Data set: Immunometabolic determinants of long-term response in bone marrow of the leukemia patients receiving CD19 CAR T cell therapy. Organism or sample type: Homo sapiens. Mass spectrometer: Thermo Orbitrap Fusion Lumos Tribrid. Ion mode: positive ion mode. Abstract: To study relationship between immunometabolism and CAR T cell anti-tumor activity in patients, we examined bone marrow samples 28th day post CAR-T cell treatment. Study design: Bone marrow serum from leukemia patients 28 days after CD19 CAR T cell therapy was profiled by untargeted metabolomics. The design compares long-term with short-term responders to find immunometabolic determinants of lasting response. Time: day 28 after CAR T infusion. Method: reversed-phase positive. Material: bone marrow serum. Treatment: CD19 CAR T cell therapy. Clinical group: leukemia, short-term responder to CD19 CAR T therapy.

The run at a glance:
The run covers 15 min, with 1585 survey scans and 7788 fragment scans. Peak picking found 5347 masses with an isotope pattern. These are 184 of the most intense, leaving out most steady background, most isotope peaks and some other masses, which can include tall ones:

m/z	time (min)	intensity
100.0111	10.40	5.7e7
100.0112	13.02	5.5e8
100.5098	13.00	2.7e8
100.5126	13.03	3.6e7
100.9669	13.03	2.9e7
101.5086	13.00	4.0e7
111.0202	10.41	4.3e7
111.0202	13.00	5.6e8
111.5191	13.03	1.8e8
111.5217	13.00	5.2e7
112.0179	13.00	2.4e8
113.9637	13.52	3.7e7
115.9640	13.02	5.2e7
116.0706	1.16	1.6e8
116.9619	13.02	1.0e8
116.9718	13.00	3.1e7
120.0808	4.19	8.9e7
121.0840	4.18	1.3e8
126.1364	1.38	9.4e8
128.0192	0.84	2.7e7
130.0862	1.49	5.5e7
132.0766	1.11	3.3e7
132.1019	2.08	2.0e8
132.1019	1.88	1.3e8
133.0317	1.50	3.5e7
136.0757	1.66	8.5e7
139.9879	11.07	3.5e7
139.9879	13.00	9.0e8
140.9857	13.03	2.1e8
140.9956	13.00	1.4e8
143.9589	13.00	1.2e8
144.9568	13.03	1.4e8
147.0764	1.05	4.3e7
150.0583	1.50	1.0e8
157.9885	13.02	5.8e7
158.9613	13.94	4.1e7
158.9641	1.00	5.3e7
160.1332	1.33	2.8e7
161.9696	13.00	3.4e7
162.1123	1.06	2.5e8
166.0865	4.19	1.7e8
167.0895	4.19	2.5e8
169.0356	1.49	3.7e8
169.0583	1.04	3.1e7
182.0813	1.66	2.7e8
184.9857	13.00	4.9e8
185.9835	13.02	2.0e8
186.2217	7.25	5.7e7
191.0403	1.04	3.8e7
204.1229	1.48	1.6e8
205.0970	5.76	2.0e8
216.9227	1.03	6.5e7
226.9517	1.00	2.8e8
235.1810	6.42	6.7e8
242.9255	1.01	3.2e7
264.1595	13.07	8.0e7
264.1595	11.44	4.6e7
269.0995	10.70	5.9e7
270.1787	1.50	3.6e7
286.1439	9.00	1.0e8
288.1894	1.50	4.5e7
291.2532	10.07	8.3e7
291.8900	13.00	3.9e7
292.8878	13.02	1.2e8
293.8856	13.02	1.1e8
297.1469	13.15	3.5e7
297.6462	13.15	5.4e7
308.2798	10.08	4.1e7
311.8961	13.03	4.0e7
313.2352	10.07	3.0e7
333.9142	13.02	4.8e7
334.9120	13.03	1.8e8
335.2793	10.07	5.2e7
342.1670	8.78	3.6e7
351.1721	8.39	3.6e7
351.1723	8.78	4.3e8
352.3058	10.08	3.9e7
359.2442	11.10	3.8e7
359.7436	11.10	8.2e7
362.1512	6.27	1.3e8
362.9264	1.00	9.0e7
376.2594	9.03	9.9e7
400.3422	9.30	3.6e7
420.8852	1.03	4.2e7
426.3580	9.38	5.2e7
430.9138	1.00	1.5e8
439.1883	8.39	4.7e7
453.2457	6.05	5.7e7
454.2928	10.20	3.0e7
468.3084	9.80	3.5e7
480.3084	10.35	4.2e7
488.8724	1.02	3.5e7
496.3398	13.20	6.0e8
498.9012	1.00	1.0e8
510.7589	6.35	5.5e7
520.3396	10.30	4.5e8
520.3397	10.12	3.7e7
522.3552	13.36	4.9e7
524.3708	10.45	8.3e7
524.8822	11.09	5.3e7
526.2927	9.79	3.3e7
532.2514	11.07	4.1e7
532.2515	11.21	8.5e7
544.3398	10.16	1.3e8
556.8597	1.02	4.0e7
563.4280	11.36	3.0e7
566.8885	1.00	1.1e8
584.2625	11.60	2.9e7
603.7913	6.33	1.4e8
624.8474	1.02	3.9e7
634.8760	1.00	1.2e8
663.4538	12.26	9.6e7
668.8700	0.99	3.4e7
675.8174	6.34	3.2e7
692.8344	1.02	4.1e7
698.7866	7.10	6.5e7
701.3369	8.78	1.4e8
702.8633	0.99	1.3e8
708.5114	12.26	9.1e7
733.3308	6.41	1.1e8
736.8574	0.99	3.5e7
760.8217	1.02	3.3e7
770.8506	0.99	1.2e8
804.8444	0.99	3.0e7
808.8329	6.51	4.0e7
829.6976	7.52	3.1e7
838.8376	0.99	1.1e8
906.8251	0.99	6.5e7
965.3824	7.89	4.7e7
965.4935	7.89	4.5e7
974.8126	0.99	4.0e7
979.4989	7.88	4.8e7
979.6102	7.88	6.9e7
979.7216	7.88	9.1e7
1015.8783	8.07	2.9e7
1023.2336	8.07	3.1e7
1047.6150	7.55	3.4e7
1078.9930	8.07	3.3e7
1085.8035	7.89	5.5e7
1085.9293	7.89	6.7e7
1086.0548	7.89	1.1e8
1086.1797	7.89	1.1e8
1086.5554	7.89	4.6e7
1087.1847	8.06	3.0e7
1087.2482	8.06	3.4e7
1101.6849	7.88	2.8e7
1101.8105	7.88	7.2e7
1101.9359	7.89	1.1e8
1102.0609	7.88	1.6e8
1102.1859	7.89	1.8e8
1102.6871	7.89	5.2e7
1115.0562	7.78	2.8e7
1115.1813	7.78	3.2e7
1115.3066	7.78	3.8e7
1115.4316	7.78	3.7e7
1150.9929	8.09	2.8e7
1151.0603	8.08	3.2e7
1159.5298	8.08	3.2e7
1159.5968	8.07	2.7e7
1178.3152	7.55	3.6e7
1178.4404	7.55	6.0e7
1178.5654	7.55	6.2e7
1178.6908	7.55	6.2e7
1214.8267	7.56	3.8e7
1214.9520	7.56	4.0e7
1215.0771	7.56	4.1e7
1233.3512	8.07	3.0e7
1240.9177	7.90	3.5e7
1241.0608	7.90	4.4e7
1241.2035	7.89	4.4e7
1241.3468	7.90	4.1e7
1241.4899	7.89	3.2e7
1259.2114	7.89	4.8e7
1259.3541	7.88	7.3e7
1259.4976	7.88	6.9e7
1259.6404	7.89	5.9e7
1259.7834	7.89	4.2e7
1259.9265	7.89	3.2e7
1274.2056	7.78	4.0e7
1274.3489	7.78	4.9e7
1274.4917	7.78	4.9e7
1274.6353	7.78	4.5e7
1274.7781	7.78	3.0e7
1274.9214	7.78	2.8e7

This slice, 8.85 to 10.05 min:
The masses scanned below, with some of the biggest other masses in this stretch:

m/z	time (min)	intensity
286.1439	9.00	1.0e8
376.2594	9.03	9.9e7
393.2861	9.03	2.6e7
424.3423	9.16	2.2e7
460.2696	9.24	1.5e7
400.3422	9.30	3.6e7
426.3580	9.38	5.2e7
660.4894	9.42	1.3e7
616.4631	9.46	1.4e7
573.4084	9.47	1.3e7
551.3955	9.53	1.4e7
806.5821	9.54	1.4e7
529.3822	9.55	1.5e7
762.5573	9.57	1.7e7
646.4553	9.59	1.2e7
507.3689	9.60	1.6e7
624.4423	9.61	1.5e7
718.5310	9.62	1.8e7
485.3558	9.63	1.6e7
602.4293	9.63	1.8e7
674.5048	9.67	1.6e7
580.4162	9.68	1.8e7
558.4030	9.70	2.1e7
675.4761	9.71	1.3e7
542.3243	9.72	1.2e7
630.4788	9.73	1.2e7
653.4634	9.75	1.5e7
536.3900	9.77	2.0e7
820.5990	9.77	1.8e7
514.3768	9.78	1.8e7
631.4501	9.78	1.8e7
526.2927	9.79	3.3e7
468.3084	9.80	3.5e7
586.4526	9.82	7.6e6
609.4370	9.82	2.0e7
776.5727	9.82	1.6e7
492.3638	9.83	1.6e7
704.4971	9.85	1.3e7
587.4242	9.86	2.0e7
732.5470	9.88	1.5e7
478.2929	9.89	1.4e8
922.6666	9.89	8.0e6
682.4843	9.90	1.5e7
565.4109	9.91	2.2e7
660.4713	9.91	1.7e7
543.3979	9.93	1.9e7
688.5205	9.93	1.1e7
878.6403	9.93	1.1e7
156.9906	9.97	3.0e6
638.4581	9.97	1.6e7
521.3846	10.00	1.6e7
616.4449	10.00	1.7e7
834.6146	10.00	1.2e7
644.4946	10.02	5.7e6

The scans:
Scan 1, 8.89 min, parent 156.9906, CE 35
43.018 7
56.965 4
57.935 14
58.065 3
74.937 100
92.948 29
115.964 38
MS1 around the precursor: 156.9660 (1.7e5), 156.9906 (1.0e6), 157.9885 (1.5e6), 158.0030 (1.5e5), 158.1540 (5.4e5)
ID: Likely inorganic or metal-containing ion. (p = 0.80)

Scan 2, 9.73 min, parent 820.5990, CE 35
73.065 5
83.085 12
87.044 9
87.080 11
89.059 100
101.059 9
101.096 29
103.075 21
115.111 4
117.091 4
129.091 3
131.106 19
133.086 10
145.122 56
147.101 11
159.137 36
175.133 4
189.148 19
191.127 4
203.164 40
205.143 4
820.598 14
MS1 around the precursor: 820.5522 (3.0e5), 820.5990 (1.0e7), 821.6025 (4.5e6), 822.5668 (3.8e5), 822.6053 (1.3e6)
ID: Best ion formula, uncertain: C40H86NO15+. (p = 0.58).
Peak assignments: 73.065 = C4H9O+ | 83.085 = C6H11+ | 87.044 = C4H7O2+ | 87.080 = C5H11O+ | 89.059 = C4H9O2+ | 101.059 = C5H9O2+ | 101.096 = C6H13O+ | 103.075 = C5H11O2+ | 131.106 = C7H15O2+ | 133.086 = C6H13O3+ | 145.122 = C8H17O2+ | 147.101 = C7H15O3+ | 159.137 = C9H19O2+ | 175.133 = C9H19O3+ | 189.148 = C10H21O3+ | 191.127 = C9H19O4+ | 203.164 = C11H23O3+ | 205.143 = C10H21O4+ | 820.598 = C40H86NO15+ precursor

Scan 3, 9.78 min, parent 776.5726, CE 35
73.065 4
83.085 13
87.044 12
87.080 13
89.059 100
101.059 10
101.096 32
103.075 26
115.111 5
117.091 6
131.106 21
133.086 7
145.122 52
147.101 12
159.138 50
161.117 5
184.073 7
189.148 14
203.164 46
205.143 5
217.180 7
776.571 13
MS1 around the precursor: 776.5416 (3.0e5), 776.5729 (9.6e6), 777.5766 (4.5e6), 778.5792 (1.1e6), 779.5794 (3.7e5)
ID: Best ion formula, uncertain: C38H82NO14+. The call may need more than this one scan. (p = 0.73).
Peak assignments: 73.065 = C4H9O+ | 83.085 = C6H11+ | 87.044 = C4H7O2+ | 87.080 = C5H11O+ | 89.059 = C4H9O2+ | 101.059 = C5H9O2+ | 101.096 = C6H13O+ | 103.075 = C5H11O2+ | 115.111 = C7H15O+ | 117.091 = C6H13O2+ | 131.106 = C7H15O2+ | 133.086 = C6H13O3+ | 145.122 = C8H17O2+ | 147.101 = C7H15O3+ | 159.138 = C9H19O2+ | 161.117 = C8H17O3+ | 189.148 = C10H21O3+ | 203.164 = C11H23O3+ | 205.143 = C10H21O4+ | 217.180 = C12H25O3+ | 776.571 = C38H82NO14+ precursor
Chance of each structure for C38H78O14 [M+NH4]+: 0.23 CCCCCCCCCCCCOCCOCCOCCOCCOCCOCCOCCOCCOCCOCCOCCOCCOCCO | 0.77 other

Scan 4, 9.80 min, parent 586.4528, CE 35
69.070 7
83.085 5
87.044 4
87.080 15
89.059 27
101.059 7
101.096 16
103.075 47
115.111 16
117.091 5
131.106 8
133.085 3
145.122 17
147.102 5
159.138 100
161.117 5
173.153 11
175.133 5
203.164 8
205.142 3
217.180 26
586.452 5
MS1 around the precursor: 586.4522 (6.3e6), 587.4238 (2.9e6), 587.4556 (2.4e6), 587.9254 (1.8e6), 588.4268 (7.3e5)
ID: Ion C29H64NO10+, likely [M+NH4]+ of C29H60O10; structure open. (p = 0.80).
Peak assignments: 69.070 = C5H9+ | 83.085 = C6H11+ | 87.044 = C4H7O2+ | 87.080 = C5H11O+ | 89.059 = C4H9O2+ | 101.059 = C5H9O2+ | 101.096 = C6H13O+ | 103.075 = C5H11O2+ | 115.111 = C7H15O+ | 117.091 = C6H13O2+ | 131.106 = C7H15O2+ | 145.122 = C8H17O2+ | 147.102 = C7H15O3+ | 159.138 = C9H19O2+ | 161.117 = C8H17O3+ | 173.153 = C10H21O2+ | 175.133 = C9H19O3+ | 203.164 = C11H23O3+ | 217.180 = C12H25O3+ | 586.452 = C29H64NO10+ precursor
Chance of each structure for C29H60O10 [M+NH4]+: 0.07 CCCCOCC(C)OCC(C)OCC(C)OCC(C)OCC(C)OCC(C)OCC(C)OCCOCCO (in silico) | 0.03 CCCCCCOCCOCCOCCOCCOCCOCCOCCOCCOCCOCC(C)CC | 0.90 other

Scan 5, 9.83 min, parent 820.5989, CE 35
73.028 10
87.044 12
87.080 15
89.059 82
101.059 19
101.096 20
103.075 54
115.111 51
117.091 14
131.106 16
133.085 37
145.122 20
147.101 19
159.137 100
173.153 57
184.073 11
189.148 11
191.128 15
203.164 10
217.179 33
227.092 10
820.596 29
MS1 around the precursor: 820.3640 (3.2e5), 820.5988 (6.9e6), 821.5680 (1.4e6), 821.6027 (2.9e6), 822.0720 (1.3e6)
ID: Best ion formula, uncertain: C40H86NO15+. The call may need more than this one scan. (p = 0.78).
Peak assignments: 73.028 = C3H5O2+ | 87.044 = C4H7O2+ | 87.080 = C5H11O+ | 89.059 = C4H9O2+ | 101.059 = C5H9O2+ | 101.096 = C6H13O+ | 103.075 = C5H11O2+ | 115.111 = C7H15O+ | 117.091 = C6H13O2+ | 131.106 = C7H15O2+ | 133.085 = C6H13O3+ | 145.122 = C8H17O2+ | 147.101 = C7H15O3+ | 159.137 = C9H19O2+ | 173.153 = C10H21O2+ | 189.148 = C10H21O3+ | 191.128 = C9H19O4+ | 203.164 = C11H23O3+ | 217.179 = C12H25O3+ | 227.092 = C11H15O5+ | 820.596 = C40H86NO15+ precursor
Chance of each structure for C40H82O15 [M+NH4]+: 0.39 CCCCCCCCCCCCOCCOCCOCCOCCOCCOCCOCCOCCOCCOCCOCCOCCOCCOCCO | 0.61 other

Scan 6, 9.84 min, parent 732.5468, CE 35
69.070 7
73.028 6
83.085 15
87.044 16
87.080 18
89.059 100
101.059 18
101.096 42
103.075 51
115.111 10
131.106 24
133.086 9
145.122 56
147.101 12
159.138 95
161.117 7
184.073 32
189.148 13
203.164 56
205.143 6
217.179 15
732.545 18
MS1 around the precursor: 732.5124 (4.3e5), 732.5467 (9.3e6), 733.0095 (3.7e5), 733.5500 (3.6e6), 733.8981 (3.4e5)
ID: Small ions: 161.117 C8H17O3+, 159.138 C9H19O2+, 147.101 C7H15O3+, 145.122 C8H17O2+, 133.086 C6H13O3+, 131.106 C7H15O2+, 115.111 C7H15O+, 103.075 C5H11O2+, 101.096 C6H13O+, 101.059 C5H9O2+, 89.059 C4H9O2+, 87.080 C5H11O+, 87.044 C4H7O2+, 83.085 C6H11+, 73.028 C3H5O2+, 69.070 C5H9+. Formula candidates: C40H80NO6P2+, score 0.43.

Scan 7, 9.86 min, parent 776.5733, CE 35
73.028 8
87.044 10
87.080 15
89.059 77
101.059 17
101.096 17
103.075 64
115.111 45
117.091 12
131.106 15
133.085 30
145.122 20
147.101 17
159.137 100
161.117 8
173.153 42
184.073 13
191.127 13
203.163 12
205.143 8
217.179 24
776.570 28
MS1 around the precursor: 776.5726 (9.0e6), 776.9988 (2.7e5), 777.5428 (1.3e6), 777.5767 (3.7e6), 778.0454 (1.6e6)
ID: Best ion formula, uncertain: C38H82NO14+. The call may need more than this one scan. (p = 0.72).
Peak assignments: 73.028 = C3H5O2+ | 87.044 = C4H7O2+ | 87.080 = C5H11O+ | 89.059 = C4H9O2+ | 101.059 = C5H9O2+ | 101.096 = C6H13O+ | 103.075 = C5H11O2+ | 115.111 = C7H15O+ | 117.091 = C6H13O2+ | 131.106 = C7H15O2+ | 133.085 = C6H13O3+ | 145.122 = C8H17O2+ | 147.101 = C7H15O3+ | 159.137 = C9H19O2+ | 161.117 = C8H17O3+ | 173.153 = C10H21O2+ | 191.127 = C9H19O4+ | 203.163 = C11H23O3+ | 205.143 = C10H21O4+ | 217.179 = C12H25O3+ | 776.570 = C38H82NO14+ precursor
Chance of each structure for C38H78O14 [M+NH4]+: 0.23 CCCCCCCCCCCCOCCOCCOCCOCCOCCOCCOCCOCCOCCOCCOCCOCCOCCO | 0.77 other

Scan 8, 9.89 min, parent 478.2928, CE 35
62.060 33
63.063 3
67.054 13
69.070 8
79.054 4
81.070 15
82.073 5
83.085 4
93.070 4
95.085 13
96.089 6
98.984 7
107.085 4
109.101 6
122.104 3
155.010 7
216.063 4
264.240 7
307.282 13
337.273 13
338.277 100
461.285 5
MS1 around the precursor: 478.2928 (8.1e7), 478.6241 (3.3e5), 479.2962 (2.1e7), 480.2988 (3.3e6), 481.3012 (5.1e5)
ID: Ion formula C23H45NO7P+; adduct and structure open.

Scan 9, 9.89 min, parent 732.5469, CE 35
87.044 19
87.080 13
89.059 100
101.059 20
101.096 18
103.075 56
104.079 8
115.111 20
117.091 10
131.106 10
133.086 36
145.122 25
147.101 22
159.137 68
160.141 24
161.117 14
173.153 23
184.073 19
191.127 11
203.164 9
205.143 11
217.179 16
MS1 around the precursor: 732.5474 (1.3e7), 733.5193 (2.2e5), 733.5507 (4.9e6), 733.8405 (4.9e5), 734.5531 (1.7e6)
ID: [M+NH4]+ of C36H74O13; a weak lead is CCCCCCCCCCCCOCCOCCOCCOCCOCCOCCOCCOCCOCCOCCOCCOCCO or something close to it. (p = 0.50).
Peak assignments: 87.044 = C4H7O2+ | 87.080 = C5H11O+ | 89.059 = C4H9O2+ | 101.059 = C5H9O2+ | 101.096 = C6H13O+ | 103.075 = C5H11O2+ | 115.111 = C7H15O+ | 117.091 = C6H13O2+ | 131.106 = C7H15O2+ | 133.086 = C6H13O3+ | 145.122 = C8H17O2+ | 147.101 = C7H15O3+ | 159.137 = C9H19O2+ | 161.117 = C8H17O3+ | 173.153 = C10H21O2+ | 191.127 = C9H19O4+ | 203.164 = C11H23O3+ | 205.143 = C10H21O4+ | 217.179 = C12H25O3+
Chance of each structure for C36H74O13 [M+NH4]+: 0.40 CCCCCCCCCCCCOCCOCCOCCOCCOCCOCCOCCOCCOCCOCCOCCOCCO | 0.08 CCCCCCCCOCCOCCOCCOCCOCCOCCOCCOCCOCCOCCOCCOCCOCCCC | 0.07 CCCCCCOCCOCCOCCOCCOCCOCCOCCOCCOCCOCCOCCOCCOCCCCCC | 0.45 other

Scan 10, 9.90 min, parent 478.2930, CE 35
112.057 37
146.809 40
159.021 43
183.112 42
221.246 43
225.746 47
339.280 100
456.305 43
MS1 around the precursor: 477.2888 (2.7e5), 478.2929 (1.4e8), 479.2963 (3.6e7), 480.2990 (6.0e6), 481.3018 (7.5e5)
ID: Ion formula C23H45NO7P+; adduct and structure open. This scan alone may not settle the call. Much of the strong signal is not assigned to this ion.

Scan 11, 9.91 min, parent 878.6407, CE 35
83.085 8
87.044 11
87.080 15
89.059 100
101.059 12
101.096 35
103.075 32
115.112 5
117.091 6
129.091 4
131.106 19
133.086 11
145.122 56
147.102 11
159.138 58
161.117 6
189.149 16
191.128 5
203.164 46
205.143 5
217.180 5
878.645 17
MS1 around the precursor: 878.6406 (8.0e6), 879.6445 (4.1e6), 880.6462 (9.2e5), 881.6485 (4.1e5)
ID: Small ions: 161.117 C8H17O3+, 159.138 C9H19O2+, 147.102 C7H15O3+, 145.122 C8H17O2+, 133.086 C6H13O3+, 131.106 C7H15O2+, 117.091 C6H13O2+, 103.075 C5H11O2+, 101.096 C6H13O+, 101.059 C5H9O2+, 89.059 C4H9O2+, 87.080 C5H11O+, 87.044 C4H7O2+, 83.085 C6H11+.

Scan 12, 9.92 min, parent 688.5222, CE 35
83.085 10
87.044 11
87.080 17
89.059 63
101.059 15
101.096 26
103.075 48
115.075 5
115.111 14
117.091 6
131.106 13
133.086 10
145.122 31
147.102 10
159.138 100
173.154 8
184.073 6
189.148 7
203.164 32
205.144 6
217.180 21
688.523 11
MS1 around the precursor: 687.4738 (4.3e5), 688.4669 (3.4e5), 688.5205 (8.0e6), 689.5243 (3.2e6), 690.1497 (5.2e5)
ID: [M+NH4]+ of C34H70O12; a weak lead is CCCCCCCCOCCOCCOCCOCCOCCOCCOCCOCCOCCOCCOCCOCCCC or something close to it. (p = 0.52).
Peak assignments: 83.085 = C6H11+ | 87.044 = C4H7O2+ | 87.080 = C5H11O+ | 89.059 = C4H9O2+ | 101.059 = C5H9O2+ | 101.096 = C6H13O+ | 103.075 = C5H11O2+ | 115.075 = C6H11O2+ | 115.111 = C7H15O+ | 117.091 = C6H13O2+ | 131.106 = C7H15O2+ | 133.086 = C6H13O3+ | 145.122 = C8H17O2+ | 147.102 = C7H15O3+ | 159.138 = C9H19O2+ | 173.154 = C10H21O2+ | 189.148 = C10H21O3+ | 203.164 = C11H23O3+ | 205.144 = C10H21O4+ | 217.180 = C12H25O3+ | 688.523 = C34H74NO12+ precursor

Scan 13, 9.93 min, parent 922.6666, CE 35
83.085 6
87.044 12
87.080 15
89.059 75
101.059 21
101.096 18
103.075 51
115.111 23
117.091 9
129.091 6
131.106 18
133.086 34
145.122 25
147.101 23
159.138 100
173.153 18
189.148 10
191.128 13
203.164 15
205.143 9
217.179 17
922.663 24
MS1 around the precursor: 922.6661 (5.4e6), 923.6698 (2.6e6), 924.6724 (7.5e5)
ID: Best ion formula, uncertain: C45H96NO17+. (p = 0.58).
Peak assignments: 83.085 = C6H11+ | 87.044 = C4H7O2+ | 87.080 = C5H11O+ | 89.059 = C4H9O2+ | 101.059 = C5H9O2+ | 101.096 = C6H13O+ | 103.075 = C5H11O2+ | 115.111 = C7H15O+ | 117.091 = C6H13O2+ | 129.091 = C7H13O2+ | 131.106 = C7H15O2+ | 133.086 = C6H13O3+ | 145.122 = C8H17O2+ | 147.101 = C7H15O3+ | 159.138 = C9H19O2+ | 173.153 = C10H21O2+ | 189.148 = C10H21O3+ | 191.128 = C9H19O4+ | 203.164 = C11H23O3+ | 205.143 = C10H21O4+ | 217.179 = C12H25O3+ | 922.663 = C45H96NO17+ precursor

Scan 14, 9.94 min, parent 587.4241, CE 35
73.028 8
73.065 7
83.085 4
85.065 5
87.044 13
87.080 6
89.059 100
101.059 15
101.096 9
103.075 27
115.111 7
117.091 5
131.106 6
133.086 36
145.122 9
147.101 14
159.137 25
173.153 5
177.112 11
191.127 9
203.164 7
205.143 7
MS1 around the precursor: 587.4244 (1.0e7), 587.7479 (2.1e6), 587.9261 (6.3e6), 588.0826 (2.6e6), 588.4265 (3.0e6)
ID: Likely multiply charged ion. This ion alone may not settle the call. (p = 0.90) The spectrum may be mixed.

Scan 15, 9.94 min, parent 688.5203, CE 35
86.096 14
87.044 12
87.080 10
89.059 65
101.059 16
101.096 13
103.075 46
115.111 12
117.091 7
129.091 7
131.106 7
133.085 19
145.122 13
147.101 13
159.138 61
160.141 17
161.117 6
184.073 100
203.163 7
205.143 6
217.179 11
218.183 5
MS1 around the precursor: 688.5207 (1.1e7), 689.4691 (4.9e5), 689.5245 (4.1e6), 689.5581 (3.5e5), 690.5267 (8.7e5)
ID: Small ions: 161.117 C8H17O3+, 159.138 C9H19O2+, 147.101 C7H15O3+, 145.122 C8H17O2+, 133.085 C6H13O3+, 131.106 C7H15O2+, 129.091 C7H13O2+, 117.091 C6H13O2+, 115.111 C7H15O+, 103.075 C5H11O2+, 101.096 C6H13O+, 101.059 C5H9O2+, 89.059 C4H9O2+, 87.080 C5H11O+, 87.044 C4H7O2+, 86.096 C5H12N+.

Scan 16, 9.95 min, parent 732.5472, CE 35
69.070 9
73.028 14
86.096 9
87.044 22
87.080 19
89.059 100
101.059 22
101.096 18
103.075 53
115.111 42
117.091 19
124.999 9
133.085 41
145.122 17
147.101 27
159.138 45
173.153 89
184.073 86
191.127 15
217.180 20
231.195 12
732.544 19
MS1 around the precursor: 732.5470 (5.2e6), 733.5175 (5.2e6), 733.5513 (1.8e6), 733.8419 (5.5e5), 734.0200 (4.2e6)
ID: Small ions: 173.153 C10H21O2+, 159.138 C9H19O2+, 147.101 C7H15O3+, 145.122 C8H17O2+, 133.085 C6H13O3+, 117.091 C6H13O2+, 115.111 C7H15O+, 103.075 C5H11O2+, 101.096 C6H13O+, 101.059 C5H9O2+, 89.059 C4H9O2+, 87.080 C5H11O+, 87.044 C4H7O2+, 86.096 C5H12N+, 73.028 C3H5O2+, 69.070 C5H9+.

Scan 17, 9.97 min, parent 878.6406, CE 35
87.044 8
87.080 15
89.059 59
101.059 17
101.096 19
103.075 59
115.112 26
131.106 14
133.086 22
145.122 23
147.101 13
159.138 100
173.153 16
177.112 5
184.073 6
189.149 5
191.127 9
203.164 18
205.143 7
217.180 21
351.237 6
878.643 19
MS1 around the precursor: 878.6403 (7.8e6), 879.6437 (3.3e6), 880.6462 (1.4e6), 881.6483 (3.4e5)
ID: Small ions: 173.153 C10H21O2+, 159.138 C9H19O2+, 147.101 C7H15O3+, 145.122 C8H17O2+, 133.086 C6H13O3+, 131.106 C7H15O2+, 115.112 C7H15O+, 103.075 C5H11O2+, 101.096 C6H13O+, 101.059 C5H9O2+, 89.059 C4H9O2+, 87.080 C5H11O+, 87.044 C4H7O2+.

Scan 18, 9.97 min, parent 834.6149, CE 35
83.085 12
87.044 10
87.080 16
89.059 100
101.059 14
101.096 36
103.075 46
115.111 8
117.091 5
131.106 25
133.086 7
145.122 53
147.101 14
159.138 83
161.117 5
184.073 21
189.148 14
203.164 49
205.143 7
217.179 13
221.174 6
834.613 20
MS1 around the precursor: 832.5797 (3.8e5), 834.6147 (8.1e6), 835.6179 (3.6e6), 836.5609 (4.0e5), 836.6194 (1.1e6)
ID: Best ion formula, uncertain: C41H88NO15+. The call may need more than this one scan. (p = 0.72).
Peak assignments: 83.085 = C6H11+ | 87.044 = C4H7O2+ | 87.080 = C5H11O+ | 89.059 = C4H9O2+ | 101.059 = C5H9O2+ | 101.096 = C6H13O+ | 103.075 = C5H11O2+ | 115.111 = C7H15O+ | 117.091 = C6H13O2+ | 131.106 = C7H15O2+ | 133.086 = C6H13O3+ | 145.122 = C8H17O2+ | 147.101 = C7H15O3+ | 159.138 = C9H19O2+ | 161.117 = C8H17O3+ | 189.148 = C10H21O3+ | 203.164 = C11H23O3+ | 205.143 = C10H21O4+ | 217.179 = C12H25O3+ | 221.174 = C11H25O4+ | 834.613 = C41H88NO15+ precursor
Chance of each structure for C41H84O15 [M+NH4]+: 0.17 CCCCCCCCCCCCCOCCOCCOCCOCCOCCOCCOCCOCCOCCOCCOCCOCCOCCOCCO | 0.04 CC(C)CCCCCCCCCCOCCOCCOCCOCCOCCOCCOCCOCCOCCOCCOCCOCCOCCOCCO | 0.79 other

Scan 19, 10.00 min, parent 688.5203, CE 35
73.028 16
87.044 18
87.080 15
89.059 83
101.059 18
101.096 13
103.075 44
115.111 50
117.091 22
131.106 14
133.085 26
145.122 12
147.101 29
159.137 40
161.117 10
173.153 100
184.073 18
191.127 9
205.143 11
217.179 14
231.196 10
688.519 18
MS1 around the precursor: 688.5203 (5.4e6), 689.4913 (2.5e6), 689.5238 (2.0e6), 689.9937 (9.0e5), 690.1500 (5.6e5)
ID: [M+NH4]+ of C34H70O12; a weak lead is CCCCCCCCOCCOCCOCCOCCOCCOCCOCCOCCOCCOCCOCCOCCCC or something close to it. (p = 0.51).
Peak assignments: 73.028 = C3H5O2+ | 87.044 = C4H7O2+ | 87.080 = C5H11O+ | 89.059 = C4H9O2+ | 101.059 = C5H9O2+ | 101.096 = C6H13O+ | 103.075 = C5H11O2+ | 115.111 = C7H15O+ | 117.091 = C6H13O2+ | 131.106 = C7H15O2+ | 133.085 = C6H13O3+ | 145.122 = C8H17O2+ | 147.101 = C7H15O3+ | 159.137 = C9H19O2+ | 161.117 = C8H17O3+ | 173.153 = C10H21O2+ | 191.127 = C9H19O4+ | 205.143 = C10H21O4+ | 217.179 = C12H25O3+ | 688.519 = C34H74NO12+ precursor

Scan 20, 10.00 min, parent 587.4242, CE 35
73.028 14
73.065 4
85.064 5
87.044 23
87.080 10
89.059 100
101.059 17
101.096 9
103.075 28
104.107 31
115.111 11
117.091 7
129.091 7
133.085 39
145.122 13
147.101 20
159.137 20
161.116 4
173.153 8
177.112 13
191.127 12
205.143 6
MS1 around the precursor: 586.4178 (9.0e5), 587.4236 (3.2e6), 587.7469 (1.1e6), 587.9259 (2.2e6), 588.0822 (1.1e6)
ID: Small ions: 173.153 C10H21O2+, 159.137 C9H19O2+, 147.101 C7H15O3+, 145.122 C8H17O2+, 133.085 C6H13O3+, 129.091 C7H13O2+, 117.091 C6H13O2+, 115.111 C7H15O+, 104.107 C5H14NO+, 103.075 C5H11O2+, 101.096 C6H13O+, 101.059 C5H9O2+, 89.059 C4H9O2+, 87.080 C5H11O+, 87.044 C4H7O2+, 73.028 C3H5O2+. The spectrum may be mixed.

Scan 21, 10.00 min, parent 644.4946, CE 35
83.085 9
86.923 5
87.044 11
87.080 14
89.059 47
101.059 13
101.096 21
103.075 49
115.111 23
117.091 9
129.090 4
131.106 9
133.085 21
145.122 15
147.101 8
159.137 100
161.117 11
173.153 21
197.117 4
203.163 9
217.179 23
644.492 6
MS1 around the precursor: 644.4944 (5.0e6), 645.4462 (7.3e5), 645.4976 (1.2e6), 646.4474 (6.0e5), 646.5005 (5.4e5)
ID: Ion C32H70NO11+, likely [M+NH4]+ of C32H66O11; structure open. (p = 0.81). Class: Organooxygen compounds.
Peak assignments: 83.085 = C6H11+ | 87.044 = C4H7O2+ | 87.080 = C5H11O+ | 89.059 = C4H9O2+ | 101.059 = C5H9O2+ | 101.096 = C6H13O+ | 103.075 = C5H11O2+ | 115.111 = C7H15O+ | 117.091 = C6H13O2+ | 129.090 = C7H13O2+ | 131.106 = C7H15O2+ | 133.085 = C6H13O3+ | 145.122 = C8H17O2+ | 147.101 = C7H15O3+ | 159.137 = C9H19O2+ | 161.117 = C8H17O3+ | 173.153 = C10H21O2+ | 197.117 = C11H17O3+ | 203.163 = C11H23O3+ | 217.179 = C12H25O3+ | 644.492 = C32H70NO11+ precursor

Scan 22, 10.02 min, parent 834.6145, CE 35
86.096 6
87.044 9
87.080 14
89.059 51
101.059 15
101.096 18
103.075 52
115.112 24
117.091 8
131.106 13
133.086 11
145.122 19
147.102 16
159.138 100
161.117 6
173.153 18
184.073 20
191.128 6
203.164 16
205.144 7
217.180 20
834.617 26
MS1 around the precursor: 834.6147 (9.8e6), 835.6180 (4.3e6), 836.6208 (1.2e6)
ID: Small ions: 173.153 C10H21O2+, 161.117 C8H17O3+, 159.138 C9H19O2+, 147.102 C7H15O3+, 145.122 C8H17O2+, 133.086 C6H13O3+, 131.106 C7H15O2+, 117.091 C6H13O2+, 115.112 C7H15O+, 103.075 C5H11O2+, 101.096 C6H13O+, 101.059 C5H9O2+, 89.059 C4H9O2+, 87.080 C5H11O+, 87.044 C4H7O2+, 86.096 C5H12N+.

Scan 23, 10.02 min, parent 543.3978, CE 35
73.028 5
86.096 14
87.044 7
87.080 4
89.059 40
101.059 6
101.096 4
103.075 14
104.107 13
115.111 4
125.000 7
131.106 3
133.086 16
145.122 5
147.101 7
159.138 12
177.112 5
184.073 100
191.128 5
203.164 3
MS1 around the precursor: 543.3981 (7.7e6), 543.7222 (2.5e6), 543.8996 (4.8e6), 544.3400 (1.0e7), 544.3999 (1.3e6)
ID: Likely multiply charged ion. This ion alone may not settle the call. (p = 0.90) The spectrum may be mixed.

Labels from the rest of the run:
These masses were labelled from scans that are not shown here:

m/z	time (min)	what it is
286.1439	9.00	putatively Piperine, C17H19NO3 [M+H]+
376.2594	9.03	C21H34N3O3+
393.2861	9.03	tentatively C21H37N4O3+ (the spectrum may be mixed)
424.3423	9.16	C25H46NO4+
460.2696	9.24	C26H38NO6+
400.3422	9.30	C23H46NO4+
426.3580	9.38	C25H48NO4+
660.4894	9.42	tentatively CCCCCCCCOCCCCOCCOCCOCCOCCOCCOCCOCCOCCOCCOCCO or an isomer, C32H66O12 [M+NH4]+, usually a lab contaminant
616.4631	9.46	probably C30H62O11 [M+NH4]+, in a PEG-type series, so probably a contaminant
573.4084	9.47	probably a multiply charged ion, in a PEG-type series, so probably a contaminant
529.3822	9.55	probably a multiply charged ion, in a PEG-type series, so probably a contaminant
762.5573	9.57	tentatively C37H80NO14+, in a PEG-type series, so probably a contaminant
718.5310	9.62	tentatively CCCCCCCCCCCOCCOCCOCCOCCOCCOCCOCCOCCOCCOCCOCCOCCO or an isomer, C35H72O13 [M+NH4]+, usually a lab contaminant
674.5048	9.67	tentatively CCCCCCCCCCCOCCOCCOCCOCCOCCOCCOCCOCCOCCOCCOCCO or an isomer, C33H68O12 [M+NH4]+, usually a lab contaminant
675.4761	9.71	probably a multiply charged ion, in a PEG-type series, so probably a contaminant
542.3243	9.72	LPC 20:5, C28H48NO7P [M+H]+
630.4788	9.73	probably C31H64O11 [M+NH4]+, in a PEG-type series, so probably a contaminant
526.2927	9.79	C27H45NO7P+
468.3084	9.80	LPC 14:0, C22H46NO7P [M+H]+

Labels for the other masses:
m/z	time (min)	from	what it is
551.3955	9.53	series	probably a PEG-type polymer or detergent, one of a series 44.026 Da apart in neutral mass
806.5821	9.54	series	probably a PEG-type polymer or detergent, one of a series 44.026 Da apart in neutral mass
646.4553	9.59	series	probably a PEG-type polymer or detergent, one of a series 44.026 Da apart in neutral mass
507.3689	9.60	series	probably a PEG-type polymer or detergent, one of a series 44.026 Da apart in neutral mass
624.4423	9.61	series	probably a PEG-type polymer or detergent, one of a series 44.026 Da apart in neutral mass
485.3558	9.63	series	probably a PEG-type polymer or detergent, one of a series 44.026 Da apart in neutral mass
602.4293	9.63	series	probably a PEG-type polymer or detergent, one of a series 44.026 Da apart in neutral mass
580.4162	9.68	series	probably a PEG-type polymer or detergent, one of a series 44.026 Da apart in neutral mass
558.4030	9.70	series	probably a PEG-type polymer or detergent, one of a series 44.026 Da apart in neutral mass
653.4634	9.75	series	probably a PEG-type polymer or detergent, one of a series 44.026 Da apart in neutral mass
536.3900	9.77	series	probably a PEG-type polymer or detergent, one of a series 44.026 Da apart in neutral mass
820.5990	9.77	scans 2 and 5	tentatively C40H86NO15+, in a PEG-type series, so probably a contaminant
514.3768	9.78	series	probably a PEG-type polymer or detergent, one of a series 44.026 Da apart in neutral mass
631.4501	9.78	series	probably a PEG-type polymer or detergent, one of a series 44.026 Da apart in neutral mass
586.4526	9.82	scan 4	probably C29H60O10 [M+NH4]+, in a PEG-type series, so probably a contaminant
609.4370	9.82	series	probably a PEG-type polymer or detergent, one of a series 44.026 Da apart in neutral mass
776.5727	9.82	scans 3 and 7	tentatively C38H82NO14+, in a PEG-type series, so probably a contaminant
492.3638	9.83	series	probably a PEG-type polymer or detergent, one of a series 44.026 Da apart in neutral mass
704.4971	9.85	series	probably a PEG-type polymer or detergent, one of a series 44.026 Da apart in neutral mass
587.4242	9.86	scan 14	probably a multiply charged ion, in a PEG-type series, so probably a contaminant
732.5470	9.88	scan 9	tentatively CCCCCCCCCCCCOCCOCCOCCOCCOCCOCCOCCOCCOCCOCCOCCOCCO or an isomer, C36H74O13 [M+NH4]+, usually a lab contaminant
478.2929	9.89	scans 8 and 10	probably C23H45NO7P+
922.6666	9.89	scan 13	tentatively C45H96NO17+
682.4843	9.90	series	probably a PEG-type polymer or detergent, one of a series 44.026 Da apart in neutral mass
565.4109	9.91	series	probably a PEG-type polymer or detergent, one of a series 44.026 Da apart in neutral mass
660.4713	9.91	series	probably a PEG-type polymer or detergent, one of a series 44.026 Da apart in neutral mass
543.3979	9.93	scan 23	probably a multiply charged ion, in a PEG-type series, so probably a contaminant
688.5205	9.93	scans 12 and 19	tentatively CCCCCCCCOCCOCCOCCOCCOCCOCCOCCOCCOCCOCCOCCOCCCC or an isomer, C34H70O12 [M+NH4]+, usually a lab contaminant
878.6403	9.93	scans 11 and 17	unknown
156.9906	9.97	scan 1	probably an inorganic or metal-containing ion
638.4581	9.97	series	probably a PEG-type polymer or detergent, one of a series 44.026 Da apart in neutral mass
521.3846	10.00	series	probably a PEG-type polymer or detergent, one of a series 44.026 Da apart in neutral mass
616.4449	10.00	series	probably a PEG-type polymer or detergent, one of a series 44.026 Da apart in neutral mass
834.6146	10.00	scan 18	tentatively C41H88NO15+
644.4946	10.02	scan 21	probably C32H66O11 [M+NH4]+, in a PEG-type series, so probably a contaminant